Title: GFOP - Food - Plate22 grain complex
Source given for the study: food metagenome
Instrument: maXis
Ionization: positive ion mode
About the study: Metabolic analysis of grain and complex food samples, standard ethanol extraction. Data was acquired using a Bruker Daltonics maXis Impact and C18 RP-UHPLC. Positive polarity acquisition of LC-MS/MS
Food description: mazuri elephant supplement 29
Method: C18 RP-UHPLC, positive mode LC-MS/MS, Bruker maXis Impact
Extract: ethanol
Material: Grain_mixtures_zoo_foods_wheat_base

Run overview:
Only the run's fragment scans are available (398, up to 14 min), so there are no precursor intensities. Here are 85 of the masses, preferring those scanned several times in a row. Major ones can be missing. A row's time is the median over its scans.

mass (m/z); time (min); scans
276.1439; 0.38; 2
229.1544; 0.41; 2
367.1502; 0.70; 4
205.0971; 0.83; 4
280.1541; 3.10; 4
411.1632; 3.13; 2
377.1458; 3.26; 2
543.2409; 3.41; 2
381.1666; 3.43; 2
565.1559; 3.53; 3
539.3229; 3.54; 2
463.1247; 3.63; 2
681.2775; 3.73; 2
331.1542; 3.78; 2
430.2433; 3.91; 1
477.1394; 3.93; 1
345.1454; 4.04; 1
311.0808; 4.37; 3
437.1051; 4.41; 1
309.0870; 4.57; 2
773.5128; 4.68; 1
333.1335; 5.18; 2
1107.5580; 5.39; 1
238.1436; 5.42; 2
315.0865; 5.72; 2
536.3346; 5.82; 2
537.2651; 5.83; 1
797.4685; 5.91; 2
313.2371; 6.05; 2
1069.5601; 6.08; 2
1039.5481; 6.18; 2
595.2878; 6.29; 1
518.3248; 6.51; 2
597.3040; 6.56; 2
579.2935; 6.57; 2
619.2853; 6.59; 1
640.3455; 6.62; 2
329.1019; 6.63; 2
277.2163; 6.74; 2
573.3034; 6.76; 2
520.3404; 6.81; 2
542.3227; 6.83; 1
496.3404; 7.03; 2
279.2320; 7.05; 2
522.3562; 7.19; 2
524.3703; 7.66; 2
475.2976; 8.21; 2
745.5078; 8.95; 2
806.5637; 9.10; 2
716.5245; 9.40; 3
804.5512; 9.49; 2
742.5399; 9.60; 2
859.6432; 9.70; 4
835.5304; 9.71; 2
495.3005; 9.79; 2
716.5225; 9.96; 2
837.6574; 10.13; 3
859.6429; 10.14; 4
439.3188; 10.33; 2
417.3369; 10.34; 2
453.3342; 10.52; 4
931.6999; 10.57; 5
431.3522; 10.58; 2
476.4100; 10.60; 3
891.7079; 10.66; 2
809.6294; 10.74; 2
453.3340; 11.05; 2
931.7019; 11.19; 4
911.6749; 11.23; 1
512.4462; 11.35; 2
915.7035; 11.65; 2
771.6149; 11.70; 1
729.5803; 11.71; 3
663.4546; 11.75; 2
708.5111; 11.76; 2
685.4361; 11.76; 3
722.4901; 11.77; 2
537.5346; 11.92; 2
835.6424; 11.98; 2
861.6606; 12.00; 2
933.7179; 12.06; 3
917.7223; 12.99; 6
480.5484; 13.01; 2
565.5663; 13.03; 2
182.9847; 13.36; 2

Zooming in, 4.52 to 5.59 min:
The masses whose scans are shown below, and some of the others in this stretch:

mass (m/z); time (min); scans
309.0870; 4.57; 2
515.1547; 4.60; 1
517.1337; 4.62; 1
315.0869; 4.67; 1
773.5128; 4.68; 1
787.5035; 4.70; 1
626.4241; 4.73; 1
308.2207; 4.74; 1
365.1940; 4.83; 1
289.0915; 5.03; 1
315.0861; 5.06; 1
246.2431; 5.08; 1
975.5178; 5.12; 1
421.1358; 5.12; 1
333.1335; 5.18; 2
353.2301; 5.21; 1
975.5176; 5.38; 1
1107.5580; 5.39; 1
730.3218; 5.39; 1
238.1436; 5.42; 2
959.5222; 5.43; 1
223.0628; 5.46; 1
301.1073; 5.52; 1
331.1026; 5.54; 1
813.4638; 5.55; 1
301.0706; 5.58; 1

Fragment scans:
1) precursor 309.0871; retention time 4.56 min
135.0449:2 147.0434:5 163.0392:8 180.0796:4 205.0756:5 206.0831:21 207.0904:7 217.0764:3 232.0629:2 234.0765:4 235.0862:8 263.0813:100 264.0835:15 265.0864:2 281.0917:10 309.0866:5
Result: Likely Flazin, O=C(O)c1cc2c([nH]c3ccccc32)c(-c2ccc(CO)o2)n1 (C17H12N2O4, [M+H]+). (p = 0.81). Likely class: Harmala alkaloids.
Ranked candidates for C17H12N2O4 [M+H]+:
- 0.81 Flazin, O=C(O)c1cc2c([nH]c3ccccc32)c(-c2ccc(CO)o2)n1
- 0.19 other
Fragment ions:
- 309.0866: C17H13N2O4+ (precursor)
- 281.0917: C16H13N2O3+ loss of CO
- 263.0813: C16H11N2O2+ loss of CH2O2
- 235.0862: C15H11N2O+ loss of C2H2O3
- 206.0831: C14H10N2+•
- 205.0756: C14H9N2+ loss of C3H4O4
- 163.0392: C9H7O3+ loss of C8H6N2O
- 147.0434: C9H7O2+ loss of C8H6N2O2

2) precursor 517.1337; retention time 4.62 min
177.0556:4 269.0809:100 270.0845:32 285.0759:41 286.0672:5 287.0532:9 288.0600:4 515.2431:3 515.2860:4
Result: Tentatively 6'-Malonyl Ononin, COc1ccc(-c2coc3cc(OC4OC(COC(=O)CC(=O)O)C(O)C(O)C4O)ccc3c2=O)cc1 or a related isomer (C25H24O12, [M+H]+). (p = 0.55).
Fragment ions:
- 285.0759: C16H13O5+
- 269.0809: C16H13O4+

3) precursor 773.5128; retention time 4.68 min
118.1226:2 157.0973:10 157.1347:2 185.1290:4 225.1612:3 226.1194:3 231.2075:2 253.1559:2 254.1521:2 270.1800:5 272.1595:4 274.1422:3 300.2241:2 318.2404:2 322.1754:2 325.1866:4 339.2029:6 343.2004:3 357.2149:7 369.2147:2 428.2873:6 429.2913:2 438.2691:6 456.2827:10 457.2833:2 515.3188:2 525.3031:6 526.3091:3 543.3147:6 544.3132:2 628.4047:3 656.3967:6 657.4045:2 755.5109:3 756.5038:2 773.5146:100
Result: Tentatively CCC(C)C(NC(=O)C(C)NC(=O)CCCN)C(=O)NC(CO)C(=O)NC(C(=O)NC(CO)C(=O)NC(CC(C)C)C(=O)NC(CO)CC(C)C)C(C)C or a related isomer (C36H68N8O10, [M+H]+). (p = 0.51). Likely class: Polypeptides.
Fragment ions:
- 773.5146: C36H69N8O10+ (precursor)
- 656.3967: C30H54N7O9+ loss of C6H15NO
- 544.3132: C27H46NO10+
- 525.3031: C24H41N6O7+
- 515.3188: C23H43N6O7+
- 438.2691: C20H40NO9+
- 428.2873: C20H38N5O5+
- 369.2147: C18H25N8O+
- 357.2149: C17H25N8O+
- 322.1754: C16H24N3O4+
- 318.2404: C16H28N7+
- 274.1422: C14H18N4O2+•
- 272.1595: C12H22N3O4+
- 270.1800: C11H22N6O2+•
- 231.2075: C12H27N2O2+
- 226.1194: C10H16N3O3+
- 185.1290: C9H17N2O2+
- 157.0973: C7H13N2O2+
- 118.1226: C6H16NO+

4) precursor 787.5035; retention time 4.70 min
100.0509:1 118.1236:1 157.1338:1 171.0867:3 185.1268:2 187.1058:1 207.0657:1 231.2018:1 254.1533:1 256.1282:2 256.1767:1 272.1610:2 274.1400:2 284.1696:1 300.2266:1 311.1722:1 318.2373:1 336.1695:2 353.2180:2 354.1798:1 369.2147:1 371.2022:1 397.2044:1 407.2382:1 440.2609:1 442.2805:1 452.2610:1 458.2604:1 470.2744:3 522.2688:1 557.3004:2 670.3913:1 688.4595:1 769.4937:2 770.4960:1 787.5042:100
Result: Losses from the precursor: H2O to 769.4937. Fragments with one fitting formula: 157.1338 C8H17N2O+, 100.0509 C3H6N3O+. Formula: undetermined. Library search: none.

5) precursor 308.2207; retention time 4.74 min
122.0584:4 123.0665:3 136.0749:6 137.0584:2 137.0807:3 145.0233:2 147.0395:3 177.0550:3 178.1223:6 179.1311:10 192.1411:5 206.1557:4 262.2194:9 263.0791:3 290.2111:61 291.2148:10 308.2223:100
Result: Ion formula probably C18H30NO3+. This scan alone may not settle the call. (p = 0.53).
Fragment ions:
- 308.2223: C18H30NO3+ (precursor)
- 290.2111: C18H28NO2+ loss of H2O
- 179.1311: C11H17NO+•
- 178.1223: C11H16NO+ loss of C7H14O2
- 136.0749: C8H10NO+ loss of C10H20O2

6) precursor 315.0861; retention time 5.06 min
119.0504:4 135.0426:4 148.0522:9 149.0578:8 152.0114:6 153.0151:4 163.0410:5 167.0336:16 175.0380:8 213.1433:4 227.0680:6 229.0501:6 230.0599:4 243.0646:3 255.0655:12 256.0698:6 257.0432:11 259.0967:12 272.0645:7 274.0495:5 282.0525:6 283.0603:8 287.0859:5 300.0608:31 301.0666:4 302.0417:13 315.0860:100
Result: Ion C17H15O6+, likely [M+H]+ of C17H14O6; structure open.

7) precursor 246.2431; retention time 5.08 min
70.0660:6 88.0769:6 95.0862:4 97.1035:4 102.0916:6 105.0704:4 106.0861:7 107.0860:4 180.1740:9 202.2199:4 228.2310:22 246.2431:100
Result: Ion formula C14H32NO2+; adduct and structure open.

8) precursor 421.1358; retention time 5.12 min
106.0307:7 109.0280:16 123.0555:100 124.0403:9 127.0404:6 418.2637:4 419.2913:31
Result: Fragments with one fitting formula: 123.0555 C6H7N2O+, 109.0280 C6H5O2+. Formula: undetermined. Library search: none.

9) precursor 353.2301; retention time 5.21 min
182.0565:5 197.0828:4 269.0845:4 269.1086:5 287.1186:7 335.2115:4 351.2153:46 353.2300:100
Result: Ion C18H34NaO5+, likely [M+Na]+ of C18H34O5; structure open.

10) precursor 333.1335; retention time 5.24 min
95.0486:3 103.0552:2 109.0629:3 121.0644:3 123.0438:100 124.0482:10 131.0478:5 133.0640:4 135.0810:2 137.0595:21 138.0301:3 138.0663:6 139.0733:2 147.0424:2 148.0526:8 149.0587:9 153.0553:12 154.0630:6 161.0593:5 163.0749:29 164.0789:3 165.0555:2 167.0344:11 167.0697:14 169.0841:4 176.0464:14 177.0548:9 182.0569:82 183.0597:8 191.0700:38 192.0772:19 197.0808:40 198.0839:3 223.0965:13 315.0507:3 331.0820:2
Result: Tentatively COc1cc(C2COc3cc(O)ccc3C2)c(O)c(OC)c1OC or a related isomer (C18H20O6, [M+H]+). (p = 0.52). Likely class: Isoflavonoids.
Ranked candidates for C18H20O6 [M+H]+:
- 0.10 COc1cc(C2COc3cc(O)ccc3C2)c(O)c(OC)c1OC
- 0.08 5'-Hydroxy-3'-methoxysativan, COc1c(O)cc(C2COc3cc(O)ccc3C2)c(OC)c1OC
- 0.08 Lonchocarpan, COc1cc(O)c(OC)c(OC)c1C1COc2cc(O)ccc2C1
- 0.03 COc1cc(O)c(C2COc3cc(O)ccc3C2)c(OC)c1OC (in silico)
- 0.71 other
Fragment ions:
- 223.0965: C12H15O4+ loss of C6H6O2
- 197.0808: C10H13O4+ loss of C8H8O2
- 192.0772: C11H12O3+•
- 191.0700: C11H11O3+ loss of C7H10O3
- 182.0569: C9H10O4+•
- 177.0548: C10H9O3+ loss of C8H12O3
- 176.0464: C10H8O3+•
- 167.0697: C9H11O3+ loss of C9H10O3
- 167.0344: C8H7O4+ loss of C10H14O2
- 163.0749: C10H11O2+ loss of C8H10O4
- 161.0593: C10H9O2+ loss of C8H12O4
- 153.0553: C8H9O3+ loss of C10H12O3
- 149.0587: C9H9O2+ loss of C9H12O4
- 137.0595: C8H9O2+ loss of C10H12O4
- 123.0438: C7H7O2+

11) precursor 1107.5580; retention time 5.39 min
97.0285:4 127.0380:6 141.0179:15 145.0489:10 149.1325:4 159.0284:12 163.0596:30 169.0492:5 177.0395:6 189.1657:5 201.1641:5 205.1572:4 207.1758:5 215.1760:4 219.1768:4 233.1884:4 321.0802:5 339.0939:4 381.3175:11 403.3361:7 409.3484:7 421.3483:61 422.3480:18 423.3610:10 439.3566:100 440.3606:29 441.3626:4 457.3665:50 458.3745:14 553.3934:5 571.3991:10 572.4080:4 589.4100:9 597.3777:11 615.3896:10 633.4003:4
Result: Tentatively CC1(C)CC2C3=CCC4C5(C)CCC(OC6OC(C(=O)O)C(O)C(O)C6OC6OC(CO)C(O)C(O)C6O)C(C)(CO)C5CCC4(C)C3(C)CCC2(C)C(OC2OCC(O)C(O)C2OC2OC(CO)C(O)C(O)C2O)C1O or a related isomer (C53H86O24, [M+H]+). (p = 0.53). Likely class: Organooxygen compounds.
Fragment ions:
- 633.4003: C36H57O9+
- 615.3896: C36H55O8+
- 458.3745: C30H50O3+•
- 457.3665: C30H49O3+
- 439.3566: C30H47O2+
- 423.3610: C30H47O+
- 403.3361: C30H43+
- 201.1641: C15H21+
- 177.0395: C6H9O6+
- 169.0492: C8H9O4+
- 163.0596: C6H11O5+
- 159.0284: C6H7O5+
- 149.1325: C11H17+
- 145.0489: C6H9O4+
- 141.0179: C6H5O4+
- 127.0380: C6H7O3+

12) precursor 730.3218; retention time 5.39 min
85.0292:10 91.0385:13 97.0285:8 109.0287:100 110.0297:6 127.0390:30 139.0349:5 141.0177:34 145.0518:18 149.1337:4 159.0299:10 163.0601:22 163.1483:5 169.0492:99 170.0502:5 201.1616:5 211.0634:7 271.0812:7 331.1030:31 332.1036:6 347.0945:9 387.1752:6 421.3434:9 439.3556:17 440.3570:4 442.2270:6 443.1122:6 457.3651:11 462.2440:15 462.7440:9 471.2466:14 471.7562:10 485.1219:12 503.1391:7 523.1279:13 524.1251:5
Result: Fragments with one fitting formula: 163.0601 C6H11O5+, 127.0390 C6H7O3+, 109.0287 C6H5O2+, 97.0285 C5H5O2+, 91.0385 C3H7O3+. Formula: undetermined. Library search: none.

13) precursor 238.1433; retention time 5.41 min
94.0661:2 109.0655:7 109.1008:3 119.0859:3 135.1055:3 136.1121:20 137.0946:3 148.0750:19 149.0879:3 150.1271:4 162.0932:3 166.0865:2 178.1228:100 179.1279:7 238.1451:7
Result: Ion C13H20NO3+, likely [M+H]+ of C13H19NO3; structure open. (p = 0.86).
Fragment ions:
- 238.1451: C13H20NO3+ (precursor)
- 178.1228: C11H16NO+ loss of C2H4O2
- 148.0750: C9H10NO+ loss of C4H10O2
- 136.1121: C9H14N+ loss of C4H6O3
- 109.0655: C7H9O+ loss of C6H11NO2

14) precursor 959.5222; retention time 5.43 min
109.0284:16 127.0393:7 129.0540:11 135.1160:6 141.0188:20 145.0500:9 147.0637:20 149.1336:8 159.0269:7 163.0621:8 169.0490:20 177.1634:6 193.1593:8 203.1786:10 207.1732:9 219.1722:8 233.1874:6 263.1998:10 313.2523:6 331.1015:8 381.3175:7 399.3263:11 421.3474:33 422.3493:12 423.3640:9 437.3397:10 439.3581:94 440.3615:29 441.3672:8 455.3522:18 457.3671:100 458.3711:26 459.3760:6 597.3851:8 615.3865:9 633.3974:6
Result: Ion C48H79O19+, likely [M+H]+ of C48H78O19; structure open. (p = 0.92).
Ranked candidates for C48H78O19 [M+H]+:
- 0.15 CC1OC(OC2C(OC3C(OC4CCC5(C)C(CCC6(C)C5CC=C5C7CC(C)(CO)CC(O)C7(C)CCC56C)C4(C)CO)OC(C(=O)O)C(O)C3O)OC(CO)C(O)C2O)C(O)C(O)C1O
- 0.08 soyasaponin A3, CC1OC(OC2C(OC3C(OC4CCC5(C)C(CCC6(C)C5CC=C5C7CC(C)(C)C(O)C(O)C7(C)CCC56C)C4(C)CO)OC(C(=O)O)C(O)C3O)OC(CO)C(O)C2O)C(O)C(O)C1O
- 0.77 other
Fragment ions:
- 633.3974: C36H57O9+
- 597.3851: C29H57O12+
- 457.3671: C30H49O3+
- 455.3522: C30H47O3+
- 439.3581: C30H47O2+
- 437.3397: C30H45O2+
- 421.3474: C30H45O+
- 399.3263: C27H43O2+
- 331.1015: C14H19O9+
- 313.2523: C22H33O+
- 263.1998: C17H27O2+
- 203.1786: C15H23+
- 193.1593: C13H21O+
- 177.1634: C13H21+
- 169.0490: C8H9O4+
- 145.0500: C6H9O4+
- 141.0188: C6H5O4+
- 135.1160: C10H15+
- 129.0540: C6H9O3+
- 127.0393: C6H7O3+
- 109.0284: C6H5O2+

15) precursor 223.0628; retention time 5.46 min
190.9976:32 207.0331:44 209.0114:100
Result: Likely iron adduct ion: FeC7H19O4+. (p = 0.79)

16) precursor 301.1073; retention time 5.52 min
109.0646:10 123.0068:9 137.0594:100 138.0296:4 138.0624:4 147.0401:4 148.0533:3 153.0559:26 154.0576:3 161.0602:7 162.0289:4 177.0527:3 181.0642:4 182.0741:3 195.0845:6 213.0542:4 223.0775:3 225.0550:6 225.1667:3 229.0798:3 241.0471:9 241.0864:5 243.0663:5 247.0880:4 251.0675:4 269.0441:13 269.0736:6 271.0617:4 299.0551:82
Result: Ion formula probably C17H17O5+.

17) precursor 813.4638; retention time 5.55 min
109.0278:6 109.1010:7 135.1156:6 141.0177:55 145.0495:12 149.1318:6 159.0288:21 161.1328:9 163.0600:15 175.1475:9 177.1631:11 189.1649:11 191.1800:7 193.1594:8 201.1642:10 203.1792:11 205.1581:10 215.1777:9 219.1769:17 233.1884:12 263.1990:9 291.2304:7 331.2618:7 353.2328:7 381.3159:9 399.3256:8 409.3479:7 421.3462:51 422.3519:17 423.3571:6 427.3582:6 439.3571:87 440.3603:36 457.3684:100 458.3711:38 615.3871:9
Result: Tentatively Kudzusaponin SA1, CC1(C)CC2C3=CCC4C5(C)CCC(OC6OC(C(=O)O)C(O)C(O)C6OC6OC(CO)C(O)C(O)C6O)C(C)(CO)C5CCC4(C)C3(C)CCC2(C)C(O)C1O or a related isomer (C42H68O15, [M+H]+). (p = 0.52).
Ranked candidates for C42H68O15 [M+H]+:
- 0.35 Kudzusaponin SA1, CC1(C)CC2C3=CCC4C5(C)CCC(OC6OC(C(=O)O)C(O)C(O)C6OC6OC(CO)C(O)C(O)C6O)C(C)(CO)C5CCC4(C)C3(C)CCC2(C)C(O)C1O
- 0.04 CC1(CO)CCC2(CO)C(O)CC3(C)C(=CCC4C5(C)CCC(OC6OC(C(=O)O)C(O)C(OC7OC(CO)C(O)C(O)C7O)C6O)C(C)(C)C5CCC43C)C2C1
- 0.04 CC1(CO)CC(O)C2(C)CCC3(C)C(=CCC4C5(C)CCC(OC6OC(C(=O)O)C(O)C(O)C6OC6OC(CO)C(O)C(O)C6O)C(C)(CO)C5CCC43C)C2C1
- 0.57 other
Fragment ions:
- 615.3871: C36H55O8+ loss of C6H14O7
- 457.3684: C30H49O3+
- 439.3571: C30H47O2+
- 427.3582: C29H47O2+
- 421.3462: C30H45O+
- 399.3256: C27H43O2+
- 381.3159: C27H41O+
- 353.2328: C20H33O5+
- 205.1581: C14H21O+
- 203.1792: C15H23+
- 201.1642: C15H21+
- 193.1594: C13H21O+
- 191.1800: C14H23+
- 177.1631: C13H21+
- 175.1475: C13H19+
- 163.0600: C6H11O5+
- 161.1328: C12H17+
- 159.0288: C6H7O5+
- 149.1318: C11H17+
- 145.0495: C6H9O4+
- 141.0177: C6H5O4+
- 109.1010: C8H13+
- 109.0278: C6H5O2+

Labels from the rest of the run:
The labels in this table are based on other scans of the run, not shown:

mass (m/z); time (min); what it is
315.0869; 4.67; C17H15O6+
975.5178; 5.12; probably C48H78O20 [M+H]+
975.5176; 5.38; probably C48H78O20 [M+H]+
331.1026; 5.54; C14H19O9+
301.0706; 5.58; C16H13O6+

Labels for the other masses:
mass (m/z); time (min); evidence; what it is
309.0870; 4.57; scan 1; likely Flazin, C17H12N2O4 [M+H]+
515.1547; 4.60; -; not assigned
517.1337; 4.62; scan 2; tentatively 6'-Malonyl Ononin or an isomer, C25H24O12 [M+H]+
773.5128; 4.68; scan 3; tentatively CCC(C)C(NC(=O)C(C)NC(=O)CCCN)C(=O)NC(CO)C(=O)NC(C(=O)NC(CO)C(=O)NC(CC(C)C)C(=O)NC(CO)CC(C)C)C(C)C or an isomer, C36H68N8O10 [M+H]+
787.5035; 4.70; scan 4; not assigned
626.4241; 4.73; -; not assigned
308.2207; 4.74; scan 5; tentatively C18H30NO3+
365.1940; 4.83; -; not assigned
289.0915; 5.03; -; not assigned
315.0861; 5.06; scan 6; probably C17H14O6 [M+H]+
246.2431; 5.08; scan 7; probably C14H32NO2+
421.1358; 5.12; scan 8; not assigned
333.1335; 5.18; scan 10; tentatively COc1cc(C2COc3cc(O)ccc3C2)c(O)c(OC)c1OC or an isomer, C18H20O6 [M+H]+
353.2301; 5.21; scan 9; probably C18H34O5 [M+Na]+
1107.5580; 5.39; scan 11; tentatively CC1(C)CC2C3=CCC4C5(C)CCC(OC6OC(C(=O)O)C(O)C(O)C6OC6OC(CO)C(O)C(O)C6O)C(C)(CO)C5CCC4(C)C3(C)CCC2(C)C(OC2OCC(O)C(O)C2OC2OC(CO)C(O)C(O)C2O)C1O or an isomer, C53H86O24 [M+H]+
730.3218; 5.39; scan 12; not assigned
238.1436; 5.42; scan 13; probably C13H19NO3 [M+H]+
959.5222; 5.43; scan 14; probably C48H78O19 [M+H]+
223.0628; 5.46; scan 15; probably an iron adduct ion
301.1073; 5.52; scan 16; tentatively C17H17O5+
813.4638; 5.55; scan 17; tentatively Kudzusaponin SA1 or an isomer, C42H68O15 [M+H]+